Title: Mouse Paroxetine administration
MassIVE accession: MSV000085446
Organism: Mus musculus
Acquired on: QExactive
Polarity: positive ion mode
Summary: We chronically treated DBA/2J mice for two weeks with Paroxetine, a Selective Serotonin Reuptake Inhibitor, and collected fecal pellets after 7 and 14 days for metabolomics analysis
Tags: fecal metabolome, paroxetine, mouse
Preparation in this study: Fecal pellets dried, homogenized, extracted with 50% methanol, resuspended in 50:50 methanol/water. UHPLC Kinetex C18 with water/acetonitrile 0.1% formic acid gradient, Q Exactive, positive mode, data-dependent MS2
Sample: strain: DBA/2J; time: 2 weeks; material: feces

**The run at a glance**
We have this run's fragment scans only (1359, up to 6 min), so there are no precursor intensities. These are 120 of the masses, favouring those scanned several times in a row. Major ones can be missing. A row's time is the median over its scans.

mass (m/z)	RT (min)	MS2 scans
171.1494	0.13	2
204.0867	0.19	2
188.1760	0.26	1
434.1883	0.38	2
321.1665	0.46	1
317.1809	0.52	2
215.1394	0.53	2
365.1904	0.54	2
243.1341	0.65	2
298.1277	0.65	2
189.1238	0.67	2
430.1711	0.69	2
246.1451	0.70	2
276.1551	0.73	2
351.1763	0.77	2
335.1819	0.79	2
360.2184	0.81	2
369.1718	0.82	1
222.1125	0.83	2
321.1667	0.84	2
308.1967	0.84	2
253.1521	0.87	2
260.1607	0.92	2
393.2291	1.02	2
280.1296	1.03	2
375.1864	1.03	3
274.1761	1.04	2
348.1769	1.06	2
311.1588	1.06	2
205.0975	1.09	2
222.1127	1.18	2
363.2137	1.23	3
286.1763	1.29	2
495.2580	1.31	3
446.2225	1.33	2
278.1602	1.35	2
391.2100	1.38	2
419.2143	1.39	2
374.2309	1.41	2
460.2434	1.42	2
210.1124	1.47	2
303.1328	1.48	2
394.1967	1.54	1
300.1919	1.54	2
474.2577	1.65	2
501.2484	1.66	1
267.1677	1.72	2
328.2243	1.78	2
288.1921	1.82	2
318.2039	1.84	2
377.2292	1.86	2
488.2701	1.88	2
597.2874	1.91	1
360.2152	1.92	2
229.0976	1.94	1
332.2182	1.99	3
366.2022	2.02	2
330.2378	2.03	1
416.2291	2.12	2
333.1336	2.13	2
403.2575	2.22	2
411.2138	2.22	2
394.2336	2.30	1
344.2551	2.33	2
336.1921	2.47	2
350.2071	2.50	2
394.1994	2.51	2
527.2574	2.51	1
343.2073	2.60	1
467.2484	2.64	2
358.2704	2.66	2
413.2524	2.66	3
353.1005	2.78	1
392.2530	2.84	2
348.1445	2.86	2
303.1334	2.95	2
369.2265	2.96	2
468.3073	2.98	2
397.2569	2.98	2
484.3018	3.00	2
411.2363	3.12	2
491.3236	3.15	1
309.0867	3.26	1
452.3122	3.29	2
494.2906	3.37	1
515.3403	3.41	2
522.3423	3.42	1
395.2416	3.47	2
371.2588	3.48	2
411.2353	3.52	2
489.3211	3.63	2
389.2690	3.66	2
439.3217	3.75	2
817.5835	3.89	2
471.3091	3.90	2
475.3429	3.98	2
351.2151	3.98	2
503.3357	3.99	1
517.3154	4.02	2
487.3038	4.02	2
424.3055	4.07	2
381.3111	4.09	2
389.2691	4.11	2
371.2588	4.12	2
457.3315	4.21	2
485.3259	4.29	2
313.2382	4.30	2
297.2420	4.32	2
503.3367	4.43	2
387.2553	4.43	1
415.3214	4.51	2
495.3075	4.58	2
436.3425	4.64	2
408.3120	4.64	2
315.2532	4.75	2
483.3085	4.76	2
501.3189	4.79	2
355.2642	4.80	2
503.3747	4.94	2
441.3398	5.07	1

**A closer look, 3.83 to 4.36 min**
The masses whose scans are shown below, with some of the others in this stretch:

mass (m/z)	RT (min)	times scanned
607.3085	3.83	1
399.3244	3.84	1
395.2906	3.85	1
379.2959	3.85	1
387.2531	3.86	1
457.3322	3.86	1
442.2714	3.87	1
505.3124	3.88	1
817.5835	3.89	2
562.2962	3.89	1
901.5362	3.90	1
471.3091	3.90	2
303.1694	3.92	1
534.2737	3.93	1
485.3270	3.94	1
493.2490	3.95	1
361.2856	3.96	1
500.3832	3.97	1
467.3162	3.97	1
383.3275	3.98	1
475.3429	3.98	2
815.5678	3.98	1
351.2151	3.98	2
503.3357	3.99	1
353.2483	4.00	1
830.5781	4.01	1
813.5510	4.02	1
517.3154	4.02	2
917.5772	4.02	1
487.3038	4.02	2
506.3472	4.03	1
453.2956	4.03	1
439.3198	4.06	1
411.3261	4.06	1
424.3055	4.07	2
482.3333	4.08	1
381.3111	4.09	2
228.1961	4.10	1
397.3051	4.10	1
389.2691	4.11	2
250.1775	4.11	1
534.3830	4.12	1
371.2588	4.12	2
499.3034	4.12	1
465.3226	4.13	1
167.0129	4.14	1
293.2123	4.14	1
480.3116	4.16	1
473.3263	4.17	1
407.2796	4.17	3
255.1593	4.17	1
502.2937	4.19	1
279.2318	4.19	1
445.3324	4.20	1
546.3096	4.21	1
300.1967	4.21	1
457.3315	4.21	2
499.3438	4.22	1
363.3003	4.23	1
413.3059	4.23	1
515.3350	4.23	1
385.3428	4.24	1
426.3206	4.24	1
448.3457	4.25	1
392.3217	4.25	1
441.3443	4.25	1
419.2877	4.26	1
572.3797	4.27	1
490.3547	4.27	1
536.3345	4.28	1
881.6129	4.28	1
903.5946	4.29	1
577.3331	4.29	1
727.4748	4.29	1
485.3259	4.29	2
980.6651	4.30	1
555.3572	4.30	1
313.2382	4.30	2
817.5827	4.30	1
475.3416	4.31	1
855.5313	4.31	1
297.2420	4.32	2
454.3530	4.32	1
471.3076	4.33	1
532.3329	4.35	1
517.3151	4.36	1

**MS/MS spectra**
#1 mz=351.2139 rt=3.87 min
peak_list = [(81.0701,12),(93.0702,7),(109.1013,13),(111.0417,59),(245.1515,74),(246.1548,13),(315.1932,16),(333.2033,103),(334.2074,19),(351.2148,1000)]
C18H32NaO5+; most likely C18H32O5 as [M+Na]+. No structure assigned.
Annotated peaks:
  m/z 81.0701 C6H9+
  m/z 93.0702 C7H9+
  m/z 109.1013 C8H13+
  m/z 111.0417 C4H8NaO2+
  m/z 245.1515 C14H22NaO2+ loss of C4H10O3
  m/z 333.2033 C18H30NaO4+ loss of H2O
  m/z 351.2148 C18H32NaO5+ (precursor)

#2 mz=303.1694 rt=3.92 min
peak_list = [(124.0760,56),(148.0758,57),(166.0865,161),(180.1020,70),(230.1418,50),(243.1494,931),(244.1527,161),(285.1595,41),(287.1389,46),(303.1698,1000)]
Tentatively CCC1=C(C)C(=O)NC1=Cc1[nH]c(C)c(CCC(=O)O)c1C or a related isomer (C17H22N2O3, [M+H]+).
Structure candidates for C17H22N2O3 [M+H]+, most likely first:
  0.29 CCC1=C(C)C(=O)NC1=Cc1[nH]c(C)c(CCC(=O)O)c1C
  0.05 CCC1=C(CC)C(=Cc2[nH]cc(CCC(=O)O)c2C)NC1=O
  0.04 CCC1=C(C)C(=O)NC1=Cc1cc(C)c(CCCC(=O)O)[nH]1
  0.62 none of these
Annotated peaks:
  m/z 124.0760 C7H10NO+ loss of C10H13NO2
  m/z 148.0758 C9H10NO+ loss of C8H13NO2
  m/z 166.0865 C9H12NO2+ loss of C8H11NO
  m/z 180.1020 C10H14NO2+ loss of C7H9NO
  m/z 243.1494 C15H19N2O+ loss of C2H4O2
  m/z 285.1595 C17H21N2O2+ loss of H2O
  m/z 287.1389 C16H19N2O3+ loss of CH4
  m/z 303.1698 C17H23N2O3+ (precursor)

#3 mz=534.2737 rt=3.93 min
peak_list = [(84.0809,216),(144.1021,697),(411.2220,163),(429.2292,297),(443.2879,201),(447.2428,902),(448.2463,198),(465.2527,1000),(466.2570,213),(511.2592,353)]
Best ion formula, uncertain: C22H40N5O10+. This spectrum alone may not be enough to confirm it.
Annotated peaks:
  m/z 84.0809 C5H10N+
  m/z 144.1021 C7H14NO2+
  m/z 443.2879 C21H39N4O6+ loss of CHNO4
  m/z 447.2428 C19H35N4O8+ loss of C3H5NO2

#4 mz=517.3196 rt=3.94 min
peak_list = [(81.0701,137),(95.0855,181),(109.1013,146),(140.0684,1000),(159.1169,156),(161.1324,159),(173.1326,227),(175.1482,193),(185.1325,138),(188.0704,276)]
Best ion formula, uncertain: C30H45O7+.
Annotated peaks:
  m/z 81.0701 C6H9+
  m/z 95.0855 C7H11+
  m/z 109.1013 C8H13+
  m/z 159.1169 C12H15+
  m/z 161.1324 C12H17+
  m/z 173.1326 C13H17+
  m/z 175.1482 C13H19+
  m/z 185.1325 C14H17+

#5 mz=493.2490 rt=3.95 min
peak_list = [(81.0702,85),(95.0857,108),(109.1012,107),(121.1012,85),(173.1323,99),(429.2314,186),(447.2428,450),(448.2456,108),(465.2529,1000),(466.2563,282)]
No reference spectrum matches. Candidate ion formulas, none certain: C32H33N2O3+ 0.53. The first would be C32H32N2O3 as [M+H]+. If C32H33N2O3+: assigned ions: 465.2529 C31H33N2O2+, 447.2428 C31H31N2O+, 429.2314 C31H29N2+, 173.1323 C13H17+, 121.1012 C9H13+, 109.1012 C8H13+, 95.0857 C7H11+, 81.0702 C6H9+. Losses from the precursor: CO to 465.2529, CH2O2 to 447.2428, CH2O2 + H2O to 429.2314.

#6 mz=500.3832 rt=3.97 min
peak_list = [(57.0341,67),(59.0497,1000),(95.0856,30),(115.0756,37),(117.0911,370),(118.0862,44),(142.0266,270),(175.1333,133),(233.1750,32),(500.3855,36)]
Tentatively PPG (8), CC(O)COC(C)COC(C)COC(C)COC(C)COC(C)COC(C)COC(C)CO (C24H50O9, [M+NH4]+). Class: Organooxygen compounds.
Structure candidates for C24H50O9 [M+NH4]+, most likely first:
  0.69 PPG (8), CC(O)COC(C)COC(C)COC(C)COC(C)COC(C)COC(C)COC(C)CO
  0.06 CC(O)COC(C)COC(C)COC(C)COCC(C)OCC(C)OCC(C)OCC(C)O
  0.25 none of these
Annotated peaks:
  m/z 57.0341 C3H5O+
  m/z 59.0497 C3H7O+
  m/z 117.0911 C6H13O2+
  m/z 142.0266 C6H6O4+•
  m/z 175.1333 C9H19O3+
  m/z 500.3855 C24H54NO9+ (precursor)

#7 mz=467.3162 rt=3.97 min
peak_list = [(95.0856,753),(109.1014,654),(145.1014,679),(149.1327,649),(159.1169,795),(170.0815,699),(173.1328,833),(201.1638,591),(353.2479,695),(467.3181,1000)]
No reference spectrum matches. No confident formula. By mass alone: 173.1328 C13H17+, 159.1169 C12H15+, 149.1327 C11H17+, 145.1014 C11H13+, 109.1014 C8H13+, 95.0856 C7H11+.

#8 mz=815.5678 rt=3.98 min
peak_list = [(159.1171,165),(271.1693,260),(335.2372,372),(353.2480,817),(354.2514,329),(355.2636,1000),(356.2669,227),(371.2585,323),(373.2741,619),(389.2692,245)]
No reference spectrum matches. No confident formula. By mass alone: 159.1171 C12H15+.

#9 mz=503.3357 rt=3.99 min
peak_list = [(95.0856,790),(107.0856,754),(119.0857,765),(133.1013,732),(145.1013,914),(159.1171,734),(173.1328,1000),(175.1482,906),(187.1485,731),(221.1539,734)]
[M+H]+ of C30H46O6. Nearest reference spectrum ilexgeninA, CC1CCC2(C(=O)O)CCC3(C)C(=CCC4C5(C)CCC(O)C(C)(C(=O)O)C5CCC43C)C2C1(C)O; the fit is partial, so an isomer is as likely. Class: Prenol lipids.
Annotated peaks:
  m/z 95.0856 C7H11+
  m/z 107.0856 C8H11+
  m/z 119.0857 C9H11+
  m/z 133.1013 C10H13+
  m/z 145.1013 C11H13+
  m/z 159.1171 C12H15+
  m/z 173.1328 C13H17+
  m/z 175.1482 C13H19+
  m/z 187.1485 C14H19+
  m/z 221.1539 C14H21O2+

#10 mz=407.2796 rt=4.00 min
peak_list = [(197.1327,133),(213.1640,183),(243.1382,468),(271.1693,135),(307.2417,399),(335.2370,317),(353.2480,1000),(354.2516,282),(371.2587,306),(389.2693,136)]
3-alpha-7-beta-12-keto, C24H38O5, [M+H]+, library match (level 2). SMILES CC(CCC(=O)O)C1CCC2C3C(O)CC4CC(O)CCC4(C)C3CC(=O)C12C.
Annotated peaks:
  m/z 197.1327 C15H17+
  m/z 213.1640 C16H21+ loss of C8H18O5
  m/z 307.2417 C23H31+
  m/z 335.2370 C24H31O+
  m/z 353.2480 C24H33O2+ loss of 3 H2O
  m/z 371.2587 C24H35O3+ loss of 2 H2O
  m/z 389.2693 C24H37O4+ loss of H2O

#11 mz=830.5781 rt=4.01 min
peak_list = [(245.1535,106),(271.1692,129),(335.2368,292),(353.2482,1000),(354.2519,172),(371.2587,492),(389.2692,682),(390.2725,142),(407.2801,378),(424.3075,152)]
Tentatively CC(CCC(=O)O)C1CCC2C3C(=O)C(O)C4CC(O)CCC4(C)C3CCC12C or a related isomer (C24H38O5, [2M+NH4]+). Class: Steroids and steroid derivatives. Another ion of the same compound would help confirm this.
Annotated peaks:
  m/z 245.1535 C16H21O2+
  m/z 271.1692 C18H23O2+
  m/z 335.2368 C24H31O+
  m/z 353.2482 C24H33O2+
  m/z 371.2587 C24H35O3+
  m/z 389.2692 C24H37O4+
  m/z 407.2801 C24H39O5+
  m/z 424.3075 C24H42NO5+

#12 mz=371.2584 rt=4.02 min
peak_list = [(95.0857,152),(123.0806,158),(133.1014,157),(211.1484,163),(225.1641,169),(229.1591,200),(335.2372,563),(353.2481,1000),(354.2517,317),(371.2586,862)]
Elutes with scan 10, and together they fit one molecule, C24H38O5, as [M+H]+ there and [M+H-2H2O]+ here. So this ion is probably C24H35O3+.
Structure candidates for C24H38O5 [M+H-2H2O]+, most likely first:
  0.12 CC(CCC(=O)O)C1CCC2C3C(=CC(O)C12C)C1(C)CCC(O)CC1CC3O
  0.10 CC(CCC(=O)O)C1CCC2C3C(=O)C(O)C4CC(O)CCC4(C)C3CCC12C
  0.03 CC(CCC(=O)O)C1CCC2C3C(O)C=C4CC(O)CCC4(C)C3C(O)CC12C
  0.75 none of these
Annotated peaks:
  m/z 95.0857 C7H11+
  m/z 123.0806 C8H11O+
  m/z 133.1014 C10H13+
  m/z 211.1484 C16H19+ loss of C8H16O3
  m/z 225.1641 C17H21+ loss of C7H14O3
  m/z 229.1591 C16H21O+ loss of C8H14O2
  m/z 335.2372 C24H31O+ loss of 2 H2O
  m/z 353.2481 C24H33O2+ loss of H2O
  m/z 371.2586 C24H35O3+ (precursor)

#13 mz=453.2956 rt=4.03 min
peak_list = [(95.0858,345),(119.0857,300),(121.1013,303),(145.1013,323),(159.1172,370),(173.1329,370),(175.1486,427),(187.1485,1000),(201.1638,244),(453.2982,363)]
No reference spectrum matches. Candidate ion formulas, none certain: C24H41N2O6+ 0.29; C22H46O7P+ 0.08. By mass alone: 173.1329 C13H17+, 159.1172 C12H15+, 145.1013 C11H13+, 121.1013 C9H13+, 119.0857 C9H11+, 95.0858 C7H11+.

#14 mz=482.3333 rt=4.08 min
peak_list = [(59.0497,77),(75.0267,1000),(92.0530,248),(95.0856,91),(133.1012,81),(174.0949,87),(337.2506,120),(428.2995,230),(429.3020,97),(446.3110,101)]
Tentatively CSCCNC(=O)CCC(C)C1CCC2C3C(O)C(O)C4CC(O)CCC4(C)C3CCC12C (C27H47NO4S, [M+H]+). Class: Steroids and steroid derivatives.
Structure candidates for C27H47NO4S [M+H]+, most likely first:
  0.55 CSCCNC(=O)CCC(C)C1CCC2C3C(O)C(O)C4CC(O)CCC4(C)C3CCC12C
  0.17 CSCCNC(=O)CCC(C)C1CCC2C3C(O)CC4CC(O)CCC4(C)C3CC(O)C12C
  0.28 none of these
Annotated peaks:
  m/z 59.0497 C3H7O+
  m/z 75.0267 C3H7S+
  m/z 92.0530 C3H10NS+
  m/z 95.0856 C7H11+
  m/z 133.1012 C10H13+
  m/z 174.0949 C8H16NOS+
  m/z 428.2995 C27H42NOS+ loss of 3 H2O
  m/z 446.3110 C27H44NO2S+ loss of 2 H2O

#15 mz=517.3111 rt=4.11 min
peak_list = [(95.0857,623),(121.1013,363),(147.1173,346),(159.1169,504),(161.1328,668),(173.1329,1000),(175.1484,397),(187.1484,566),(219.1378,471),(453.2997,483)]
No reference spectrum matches. Candidate ion formulas, none certain: C28H46NaO7+ 0.08. By mass alone: 173.1329 C13H17+, 161.1328 C12H17+, 159.1169 C12H15+, 147.1173 C11H15+, 121.1013 C9H13+, 95.0857 C7H11+.

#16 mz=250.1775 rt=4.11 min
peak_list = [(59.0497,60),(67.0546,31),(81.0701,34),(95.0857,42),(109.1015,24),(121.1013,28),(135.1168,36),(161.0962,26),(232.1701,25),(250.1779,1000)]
Tentatively 13-aminotridec-8-enoic acid, NCCCCC=CCCCCCCC(=O)O or a related isomer (C13H25NO2, [M+Na]+). Another ion of the same compound would help confirm this.
Annotated peaks:
  m/z 59.0497 C3H7O+ loss of C10H18NNaO
  m/z 67.0546 C5H7+ loss of C8H18NNaO2
  m/z 81.0701 C6H9+ loss of C7H16NNaO2
  m/z 95.0857 C7H11+ loss of C6H14NNaO2
  m/z 109.1015 C8H13+ loss of C5H12NNaO2
  m/z 121.1013 C9H13+
  m/z 135.1168 C10H15+
  m/z 250.1779 C13H25NNaO2+ (precursor)

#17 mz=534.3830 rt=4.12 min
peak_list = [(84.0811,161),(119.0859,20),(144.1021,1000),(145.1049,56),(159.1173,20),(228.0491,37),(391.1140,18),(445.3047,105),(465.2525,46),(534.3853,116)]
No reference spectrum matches. Candidate ion formulas, none certain: C28H56NO6S+ 0.48. By mass alone: 84.0811 C5H10N+.

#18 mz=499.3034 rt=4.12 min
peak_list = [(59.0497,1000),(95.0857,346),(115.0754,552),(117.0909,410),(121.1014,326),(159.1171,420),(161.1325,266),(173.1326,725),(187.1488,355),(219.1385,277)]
Best ion formula, uncertain: C28H44NaO6+. This spectrum alone may not be enough to confirm it.
Annotated peaks:
  m/z 59.0497 C3H7O+
  m/z 95.0857 C7H11+
  m/z 115.0754 C6H11O2+
  m/z 117.0909 C6H13O2+
  m/z 121.1014 C9H13+
  m/z 159.1171 C12H15+
  m/z 161.1325 C12H17+
  m/z 173.1326 C13H17+
  m/z 187.1488 C14H19+
  m/z 219.1385 C14H19O2+

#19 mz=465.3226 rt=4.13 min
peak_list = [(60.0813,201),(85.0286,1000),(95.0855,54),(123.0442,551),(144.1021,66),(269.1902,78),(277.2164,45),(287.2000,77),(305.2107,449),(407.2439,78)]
Best ion formula, uncertain: C27H45O6+.
Structure candidates for C27H44O6 [M+H]+, most likely first:
  0.11 atroviolacegenin, CC1C2C(CC3C4CC(O)C5CC(O)C(O)CC5(C)C4CCC32C)OC12CCC(CO)CO2
  0.89 none of these
Annotated peaks:
  m/z 85.0286 C4H5O2+
  m/z 95.0855 C7H11+
  m/z 123.0442 C7H7O2+
  m/z 277.2164 C18H29O2+ loss of C9H16O4
  m/z 287.2000 C19H27O2+ loss of C8H18O4
  m/z 305.2107 C19H29O3+ loss of C8H16O3
  m/z 407.2439 C23H35O6+ loss of C4H10

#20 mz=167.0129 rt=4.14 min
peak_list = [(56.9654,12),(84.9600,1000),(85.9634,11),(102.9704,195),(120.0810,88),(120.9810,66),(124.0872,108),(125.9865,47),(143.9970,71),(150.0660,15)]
Reads as calcium adduct ion (CaC5H7N2O2+).

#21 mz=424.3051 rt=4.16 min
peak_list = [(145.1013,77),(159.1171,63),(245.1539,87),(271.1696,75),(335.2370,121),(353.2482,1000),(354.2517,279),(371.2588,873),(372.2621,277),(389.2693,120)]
Comes out with scan 11, and together they fit one molecule, C24H38O5, as [2M+NH4]+ there and [M+NH4]+ here. From this scan alone: [M+NH4]+ of C24H38O5; probably 3-Dehydrocholic acid, CC(CCC(=O)O)C1CCC2C3C(O)CC4CC(=O)CCC4(C)C3CC(O)C12C or a near isomer. Class: Steroids and steroid derivatives.
Structure candidates for C24H38O5 [M+NH4]+, most likely first:
  0.19 3-Dehydrocholic acid, CC(CCC(=O)O)C1CCC2C3C(O)CC4CC(=O)CCC4(C)C3CC(O)C12C
  0.81 none of these
Annotated peaks:
  m/z 145.1013 C11H13+
  m/z 159.1171 C12H15+
  m/z 335.2370 C24H31O+
  m/z 353.2482 C24H33O2+
  m/z 371.2588 C24H35O3+ loss of 2 H2O + NH3
  m/z 389.2693 C24H37O4+ loss of H2O + NH3

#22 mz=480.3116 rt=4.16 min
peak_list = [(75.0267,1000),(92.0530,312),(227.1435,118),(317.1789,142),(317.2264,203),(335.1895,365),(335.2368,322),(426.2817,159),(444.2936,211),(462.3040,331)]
Tentatively CSCCNC(=O)CCC(C)C1CCC2C3C(=O)CC4CC(O)CCC4(C)C3CC(O)C12C or a related isomer (C27H45NO4S, [M+H]+). Class: Steroids and steroid derivatives.
Structure candidates for C27H45NO4S [M+H]+, most likely first:
  0.32 CSCCNC(=O)CCC(C)C1CCC2C3C(=O)CC4CC(O)CCC4(C)C3CC(O)C12C
  0.68 none of these
Annotated peaks:
  m/z 75.0267 C3H7S+
  m/z 92.0530 C3H10NS+
  m/z 227.1435 C16H19O+
  m/z 317.1789 C16H29O4S+ loss of C11H17N
  m/z 317.2264 C24H29+
  m/z 335.2368 C24H31O+
  m/z 426.2817 C27H40NOS+ loss of 3 H2O
  m/z 444.2936 C27H42NO2S+ loss of 2 H2O
  m/z 462.3040 C27H44NO3S+ loss of H2O

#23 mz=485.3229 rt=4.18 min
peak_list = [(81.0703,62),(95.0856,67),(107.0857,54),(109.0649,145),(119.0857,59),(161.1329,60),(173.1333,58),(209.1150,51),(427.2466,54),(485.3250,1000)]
Best ion formula, uncertain: C30H45O5+.
Annotated peaks:
  m/z 81.0703 C6H9+
  m/z 95.0856 C7H11+
  m/z 107.0857 C8H11+
  m/z 109.0649 C7H9O+
  m/z 119.0857 C9H11+
  m/z 161.1329 C12H17+
  m/z 173.1333 C13H17+
  m/z 427.2466 C26H35O5+ loss of C4H10
  m/z 485.3250 C30H45O5+ (precursor)

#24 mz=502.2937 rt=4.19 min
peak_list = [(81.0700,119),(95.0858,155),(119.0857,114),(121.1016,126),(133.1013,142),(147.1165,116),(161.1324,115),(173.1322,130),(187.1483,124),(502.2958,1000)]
Appears at about the same time as scan 22, and together they fit one molecule, C27H45NO4S, as [M+H]+ there and [M+Na]+ here. The ion is then C27H45NNaO4S+.
Annotated peaks:
  m/z 81.0700 C6H9+
  m/z 95.0858 C7H11+
  m/z 119.0857 C9H11+
  m/z 121.1016 C9H13+
  m/z 133.1013 C10H13+
  m/z 147.1165 C11H15+
  m/z 161.1324 C12H17+
  m/z 173.1322 C13H17+
  m/z 187.1483 C14H19+
  m/z 502.2958 C27H45NNaO4S+ (precursor)

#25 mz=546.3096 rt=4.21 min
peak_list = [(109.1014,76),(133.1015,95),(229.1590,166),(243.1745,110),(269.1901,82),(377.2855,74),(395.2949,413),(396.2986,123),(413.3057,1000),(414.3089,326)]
Best ion formula, uncertain: C27H48NO8S+.

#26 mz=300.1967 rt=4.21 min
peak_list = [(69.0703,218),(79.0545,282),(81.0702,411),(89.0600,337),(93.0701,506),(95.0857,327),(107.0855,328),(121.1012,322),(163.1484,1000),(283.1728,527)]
Best ion formula, uncertain: C19H26NO2+.
Annotated peaks:
  m/z 69.0703 C5H9+
  m/z 79.0545 C6H7+
  m/z 81.0702 C6H9+
  m/z 93.0701 C7H9+
  m/z 95.0857 C7H11+
  m/z 107.0855 C8H11+ loss of C11H15NO2
  m/z 121.1012 C9H13+ loss of C10H13NO2
  m/z 163.1484 C12H19+ loss of C7H7NO2

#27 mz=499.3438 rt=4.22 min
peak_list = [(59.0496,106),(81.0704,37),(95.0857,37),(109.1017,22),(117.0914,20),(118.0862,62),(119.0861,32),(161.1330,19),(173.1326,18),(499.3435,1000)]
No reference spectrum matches. No confident formula. By mass alone: 173.1326 C13H17+, 161.1330 C12H17+, 119.0861 C9H11+, 118.0862 C5H12NO2+, 117.0914 C6H13O2+, 109.1017 C8H13+, 95.0857 C7H11+, 81.0704 C6H9+, 59.0496 C3H7O+.

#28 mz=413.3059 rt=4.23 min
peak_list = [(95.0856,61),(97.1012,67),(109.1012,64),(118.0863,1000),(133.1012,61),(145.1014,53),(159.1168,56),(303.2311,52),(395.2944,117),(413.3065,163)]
The ion is C27H41O3+. Much of the strong signal is not assigned to this ion.

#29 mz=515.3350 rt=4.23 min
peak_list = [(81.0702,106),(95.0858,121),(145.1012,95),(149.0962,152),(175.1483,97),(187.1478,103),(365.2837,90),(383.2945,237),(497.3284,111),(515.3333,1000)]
Best ion formula, uncertain: C29H48NaO6+. This spectrum alone may not be enough to confirm it.
Annotated peaks:
  m/z 81.0702 C6H9+
  m/z 95.0858 C7H11+
  m/z 145.1012 C11H13+
  m/z 149.0962 C10H13O+
  m/z 175.1483 C13H19+
  m/z 187.1478 C14H19+
  m/z 515.3333 C29H48NaO6+ (precursor)

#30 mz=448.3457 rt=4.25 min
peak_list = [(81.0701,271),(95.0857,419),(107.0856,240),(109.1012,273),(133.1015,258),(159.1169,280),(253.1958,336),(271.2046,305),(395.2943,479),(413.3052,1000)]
Tentatively CC(CCCC(C)C1CCC2C3C(O)CC4=CC(=O)CCC4(C)C3CCC12C)C(=O)O or a related isomer (C27H42O4, [M+NH4]+). Class: Steroids and steroid derivatives.
Structure candidates for C27H42O4 [M+NH4]+, most likely first:
  0.27 CC(CCCC(C)C1CCC2C3C(O)CC4=CC(=O)CCC4(C)C3CCC12C)C(=O)O
  0.73 none of these
Annotated peaks:
  m/z 81.0701 C6H9+
  m/z 95.0857 C7H11+
  m/z 107.0856 C8H11+
  m/z 109.1012 C8H13+
  m/z 133.1015 C10H13+
  m/z 159.1169 C12H15+
  m/z 271.2046 C19H27O+ loss of C8H19NO3
  m/z 395.2943 C27H39O2+ loss of 2 H2O + NH3
  m/z 413.3052 C27H41O3+ loss of H2O + NH3

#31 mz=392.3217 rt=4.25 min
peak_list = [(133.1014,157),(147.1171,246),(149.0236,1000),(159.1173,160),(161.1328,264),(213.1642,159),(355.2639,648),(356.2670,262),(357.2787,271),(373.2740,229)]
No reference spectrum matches. No confident formula. By mass alone: 161.1328 C12H17+, 159.1173 C12H15+, 147.1171 C11H15+, 133.1014 C10H13+.

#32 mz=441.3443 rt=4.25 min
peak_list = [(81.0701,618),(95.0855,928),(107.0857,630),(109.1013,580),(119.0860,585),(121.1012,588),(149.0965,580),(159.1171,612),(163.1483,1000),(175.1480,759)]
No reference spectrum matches. Candidate ion formulas, none certain: C23H45N4O4+ 0.19. By mass alone: 163.1483 C12H19+, 159.1171 C12H15+, 149.0965 C10H13O+, 121.1012 C9H13+, 119.0860 C9H11+, 109.1013 C8H13+, 107.0857 C8H11+, 95.0855 C7H11+, 81.0701 C6H9+.

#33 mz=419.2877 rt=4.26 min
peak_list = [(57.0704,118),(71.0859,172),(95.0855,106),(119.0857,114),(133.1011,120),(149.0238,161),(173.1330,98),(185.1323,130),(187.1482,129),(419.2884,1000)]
Best ion formula, uncertain: C22H40N2NaO4+. Another ion of the same compound would help confirm this.
Annotated peaks:
  m/z 57.0704 C4H9+
  m/z 71.0859 C5H11+
  m/z 95.0855 C7H11+
  m/z 119.0857 C9H11+
  m/z 133.1011 C10H13+
  m/z 149.0238 C8H5O3+
  m/z 173.1330 C13H17+
  m/z 185.1323 C14H17+
  m/z 187.1482 C14H19+
  m/z 419.2884 C22H40N2NaO4+ (precursor)

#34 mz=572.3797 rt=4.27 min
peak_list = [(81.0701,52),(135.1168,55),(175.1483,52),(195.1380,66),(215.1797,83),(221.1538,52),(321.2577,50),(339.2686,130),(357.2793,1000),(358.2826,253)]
The ion is C30H54NO9+. Much of the strong signal is not assigned to this ion.

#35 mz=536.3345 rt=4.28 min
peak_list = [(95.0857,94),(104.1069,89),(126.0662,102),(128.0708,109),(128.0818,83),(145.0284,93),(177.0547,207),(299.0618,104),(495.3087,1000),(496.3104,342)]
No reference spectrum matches. No confident formula. By mass alone: 128.0818 C5H10N3O+, 104.1069 C5H14NO+, 95.0857 C7H11+.

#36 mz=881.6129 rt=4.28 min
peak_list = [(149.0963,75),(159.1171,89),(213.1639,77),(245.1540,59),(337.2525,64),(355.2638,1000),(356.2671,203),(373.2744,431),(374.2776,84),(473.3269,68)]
A weak lead: CAR 16:1;O2, C23H43NO6, [2M+Na]+. Another ion of the same compound would help confirm this.
Annotated peaks:
  m/z 149.0963 C10H13O+
  m/z 159.1171 C12H15+
  m/z 213.1639 C16H21+
  m/z 245.1540 C16H21O2+
  m/z 355.2638 C24H35O2+
  m/z 373.2744 C24H37O3+

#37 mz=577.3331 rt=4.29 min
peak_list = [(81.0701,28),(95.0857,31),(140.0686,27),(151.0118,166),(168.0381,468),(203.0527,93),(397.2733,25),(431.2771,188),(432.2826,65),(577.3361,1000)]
C30H50NaO9+; most likely C30H50O9 as [M+Na]+. No structure assigned.

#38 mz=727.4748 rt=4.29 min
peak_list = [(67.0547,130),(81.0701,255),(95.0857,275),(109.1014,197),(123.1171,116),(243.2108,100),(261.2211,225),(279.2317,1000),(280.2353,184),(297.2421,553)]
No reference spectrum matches. No confident formula. By mass alone: 123.1171 C9H15+, 109.1014 C8H13+, 95.0857 C7H11+, 81.0701 C6H9+, 67.0547 C5H7+.

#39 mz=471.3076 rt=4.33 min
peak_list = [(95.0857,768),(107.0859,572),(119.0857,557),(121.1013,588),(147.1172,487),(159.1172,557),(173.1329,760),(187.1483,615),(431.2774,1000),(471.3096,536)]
C29H43O5+; most likely C29H42O5 as [M+H]+. No structure assigned.
Annotated peaks:
  m/z 95.0857 C7H11+
  m/z 107.0859 C8H11+
  m/z 119.0857 C9H11+
  m/z 121.1013 C9H13+
  m/z 147.1172 C11H15+
  m/z 159.1172 C12H15+
  m/z 173.1329 C13H17+
  m/z 187.1483 C14H19+
  m/z 431.2774 C26H39O5+ loss of C3H4
  m/z 471.3096 C29H43O5+ (precursor)

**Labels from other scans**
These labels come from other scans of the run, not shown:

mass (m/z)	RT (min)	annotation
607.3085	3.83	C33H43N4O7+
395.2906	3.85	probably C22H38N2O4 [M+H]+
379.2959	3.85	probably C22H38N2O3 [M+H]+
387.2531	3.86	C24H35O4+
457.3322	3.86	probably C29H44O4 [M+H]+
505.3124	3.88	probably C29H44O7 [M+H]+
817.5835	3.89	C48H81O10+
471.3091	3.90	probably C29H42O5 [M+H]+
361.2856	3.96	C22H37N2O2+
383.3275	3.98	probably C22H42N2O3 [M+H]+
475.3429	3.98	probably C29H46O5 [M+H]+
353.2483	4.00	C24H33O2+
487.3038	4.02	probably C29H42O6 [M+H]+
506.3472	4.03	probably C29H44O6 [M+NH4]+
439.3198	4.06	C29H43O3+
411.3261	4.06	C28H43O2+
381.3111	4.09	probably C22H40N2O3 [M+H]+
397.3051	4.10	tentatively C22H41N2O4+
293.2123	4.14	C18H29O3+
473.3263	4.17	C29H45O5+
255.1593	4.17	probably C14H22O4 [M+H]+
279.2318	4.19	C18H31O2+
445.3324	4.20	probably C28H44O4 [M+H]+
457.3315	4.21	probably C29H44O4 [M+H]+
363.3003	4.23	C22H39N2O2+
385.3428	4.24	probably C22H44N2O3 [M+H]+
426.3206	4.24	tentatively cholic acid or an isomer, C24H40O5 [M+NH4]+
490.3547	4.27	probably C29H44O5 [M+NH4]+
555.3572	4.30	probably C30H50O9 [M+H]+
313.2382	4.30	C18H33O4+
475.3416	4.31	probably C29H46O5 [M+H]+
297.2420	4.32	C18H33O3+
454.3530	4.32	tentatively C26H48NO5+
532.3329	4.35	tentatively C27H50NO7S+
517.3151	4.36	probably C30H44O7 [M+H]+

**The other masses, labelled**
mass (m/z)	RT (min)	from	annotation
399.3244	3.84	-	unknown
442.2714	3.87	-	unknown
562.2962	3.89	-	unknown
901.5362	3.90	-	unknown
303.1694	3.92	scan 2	tentatively CCC1=C(C)C(=O)NC1=Cc1[nH]c(C)c(CCC(=O)O)c1C or an isomer, C17H22N2O3 [M+H]+
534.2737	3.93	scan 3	tentatively C22H40N5O10+
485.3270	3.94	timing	probably [M+H-H2O]+ of the molecule that gives 503.3357 (tentatively ilexgeninA or an isomer)
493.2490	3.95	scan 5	unknown
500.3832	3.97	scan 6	tentatively PPG (8), C24H50O9 [M+NH4]+, usually a lab contaminant
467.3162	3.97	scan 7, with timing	probably [M+H-2H2O]+ of the molecule that gives 503.3357 (tentatively ilexgeninA or an isomer)
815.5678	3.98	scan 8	unknown
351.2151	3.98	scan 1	probably C18H32O5 [M+Na]+
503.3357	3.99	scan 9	tentatively ilexgeninA or an isomer, C30H46O6 [M+H]+
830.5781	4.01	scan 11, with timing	tentatively CC(CCC(=O)O)C1CCC2C3C(=O)C(O)C4CC(O)CCC4(C)C3CCC12C or an isomer, C24H38O5 [2M+NH4]+, though it may just be [2M+NH4]+ of the molecule that gives 424.3055 (likely 3-Dehydrocholic acid or an isomer)
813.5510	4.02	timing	probably [2M+H]+ of the molecule that gives 424.3055 (likely 3-Dehydrocholic acid or an isomer)
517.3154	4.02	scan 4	tentatively C30H45O7+
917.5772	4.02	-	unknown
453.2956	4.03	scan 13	unknown
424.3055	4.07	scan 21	likely 3-Dehydrocholic acid or an isomer, C24H38O5 [M+NH4]+
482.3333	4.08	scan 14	tentatively CSCCNC(=O)CCC(C)C1CCC2C3C(O)C(O)C4CC(O)CCC4(C)C3CCC12C, C27H47NO4S [M+H]+
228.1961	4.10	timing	probably [M+H]+ of the molecule that gives 250.1775 (tentatively 13-aminotridec-8-enoic acid or an isomer)
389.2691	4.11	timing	probably [M+H-H2O]+ of the molecule that gives 407.2796 (putatively 3-alpha-7-beta-12-keto)
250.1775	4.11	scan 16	tentatively 13-aminotridec-8-enoic acid or an isomer, C13H25NO2 [M+Na]+
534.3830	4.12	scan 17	unknown
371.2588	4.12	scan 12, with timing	probably [M+H-2H2O]+ of the molecule that gives 407.2796 (putatively 3-alpha-7-beta-12-keto)
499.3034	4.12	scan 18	tentatively C28H44NaO6+
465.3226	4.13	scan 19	tentatively C27H45O6+
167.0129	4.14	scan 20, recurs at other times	probably a calcium adduct ion (perhaps background, or a peak's tail)
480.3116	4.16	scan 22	tentatively CSCCNC(=O)CCC(C)C1CCC2C3C(=O)CC4CC(O)CCC4(C)C3CC(O)C12C or an isomer, C27H45NO4S [M+H]+
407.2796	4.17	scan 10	putatively 3-alpha-7-beta-12-keto, C24H38O5 [M+H]+
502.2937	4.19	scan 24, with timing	probably [M+Na]+ of the molecule that gives 480.3116 (C27H45NO4S)
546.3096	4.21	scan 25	tentatively C27H48NO8S+
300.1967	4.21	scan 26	tentatively C19H26NO2+
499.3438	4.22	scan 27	unknown
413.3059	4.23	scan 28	probably C27H41O3+ (the spectrum may be mixed)
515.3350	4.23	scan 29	tentatively C29H48NaO6+
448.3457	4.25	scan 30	tentatively CC(CCCC(C)C1CCC2C3C(O)CC4=CC(=O)CCC4(C)C3CCC12C)C(=O)O or an isomer, C27H42O4 [M+NH4]+
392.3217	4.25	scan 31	unknown
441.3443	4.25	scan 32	unknown
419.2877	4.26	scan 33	tentatively C22H40N2NaO4+
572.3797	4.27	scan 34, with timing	probably [M+NH4]+ of the molecule that gives 577.3331 (C30H50O9)
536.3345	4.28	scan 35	unknown
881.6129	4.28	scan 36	tentatively CAR 16:1;O2, C23H43NO6 [2M+Na]+
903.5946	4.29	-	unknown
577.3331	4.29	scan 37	probably C30H50O9 [M+Na]+
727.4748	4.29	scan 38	unknown
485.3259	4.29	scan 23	tentatively C30H45O5+
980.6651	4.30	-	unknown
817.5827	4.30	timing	probably [2M+H]+ of the molecule that gives 426.3206 (tentatively cholic acid or an isomer)
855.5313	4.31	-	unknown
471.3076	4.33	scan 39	probably C29H42O5 [M+H]+

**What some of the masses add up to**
- At 3.99 min, 3 masses probably come from one molecule, tentatively ilexgeninA or an isomer (C30H46O6): 503.3357 [M+H]+, 485.3270 [M+H-H2O]+ and 467.3162 [M+H-2H2O]+.
- At 4.07 min, 2 masses probably come from one molecule, likely 3-Dehydrocholic acid or an isomer (C24H38O5): 424.3055 [M+NH4]+ and 813.5510 [2M+H]+.
- At 4.11 min, 2 masses probably come from one molecule, tentatively 13-aminotridec-8-enoic acid or an isomer (C13H25NO2): 250.1775 [M+Na]+ and 228.1961 [M+H]+.
- At 4.16 min, 2 masses probably come from one molecule, tentatively CSCCNC(=O)CCC(C)C1CCC2C3C(=O)CC4CC(O)CCC4(C)C3CC(O)C12C or an isomer (C27H45NO4S): 480.3116 [M+H]+ and 502.2937 [M+Na]+.
- At 4.17 min, 3 masses probably come from one molecule, putatively 3-alpha-7-beta-12-keto (C24H38O5): 407.2796 [M+H]+, 389.2691 [M+H-H2O]+ and 371.2588 [M+H-2H2O]+.
- At 4.24 min, 2 masses probably come from one molecule, tentatively cholic acid or an isomer (C24H40O5): 426.3206 [M+NH4]+ and 817.5827 [2M+H]+.
- At 4.29 min, 2 masses probably come from one molecule, C30H50O9: 577.3331 [M+Na]+ and 572.3797 [M+NH4]+.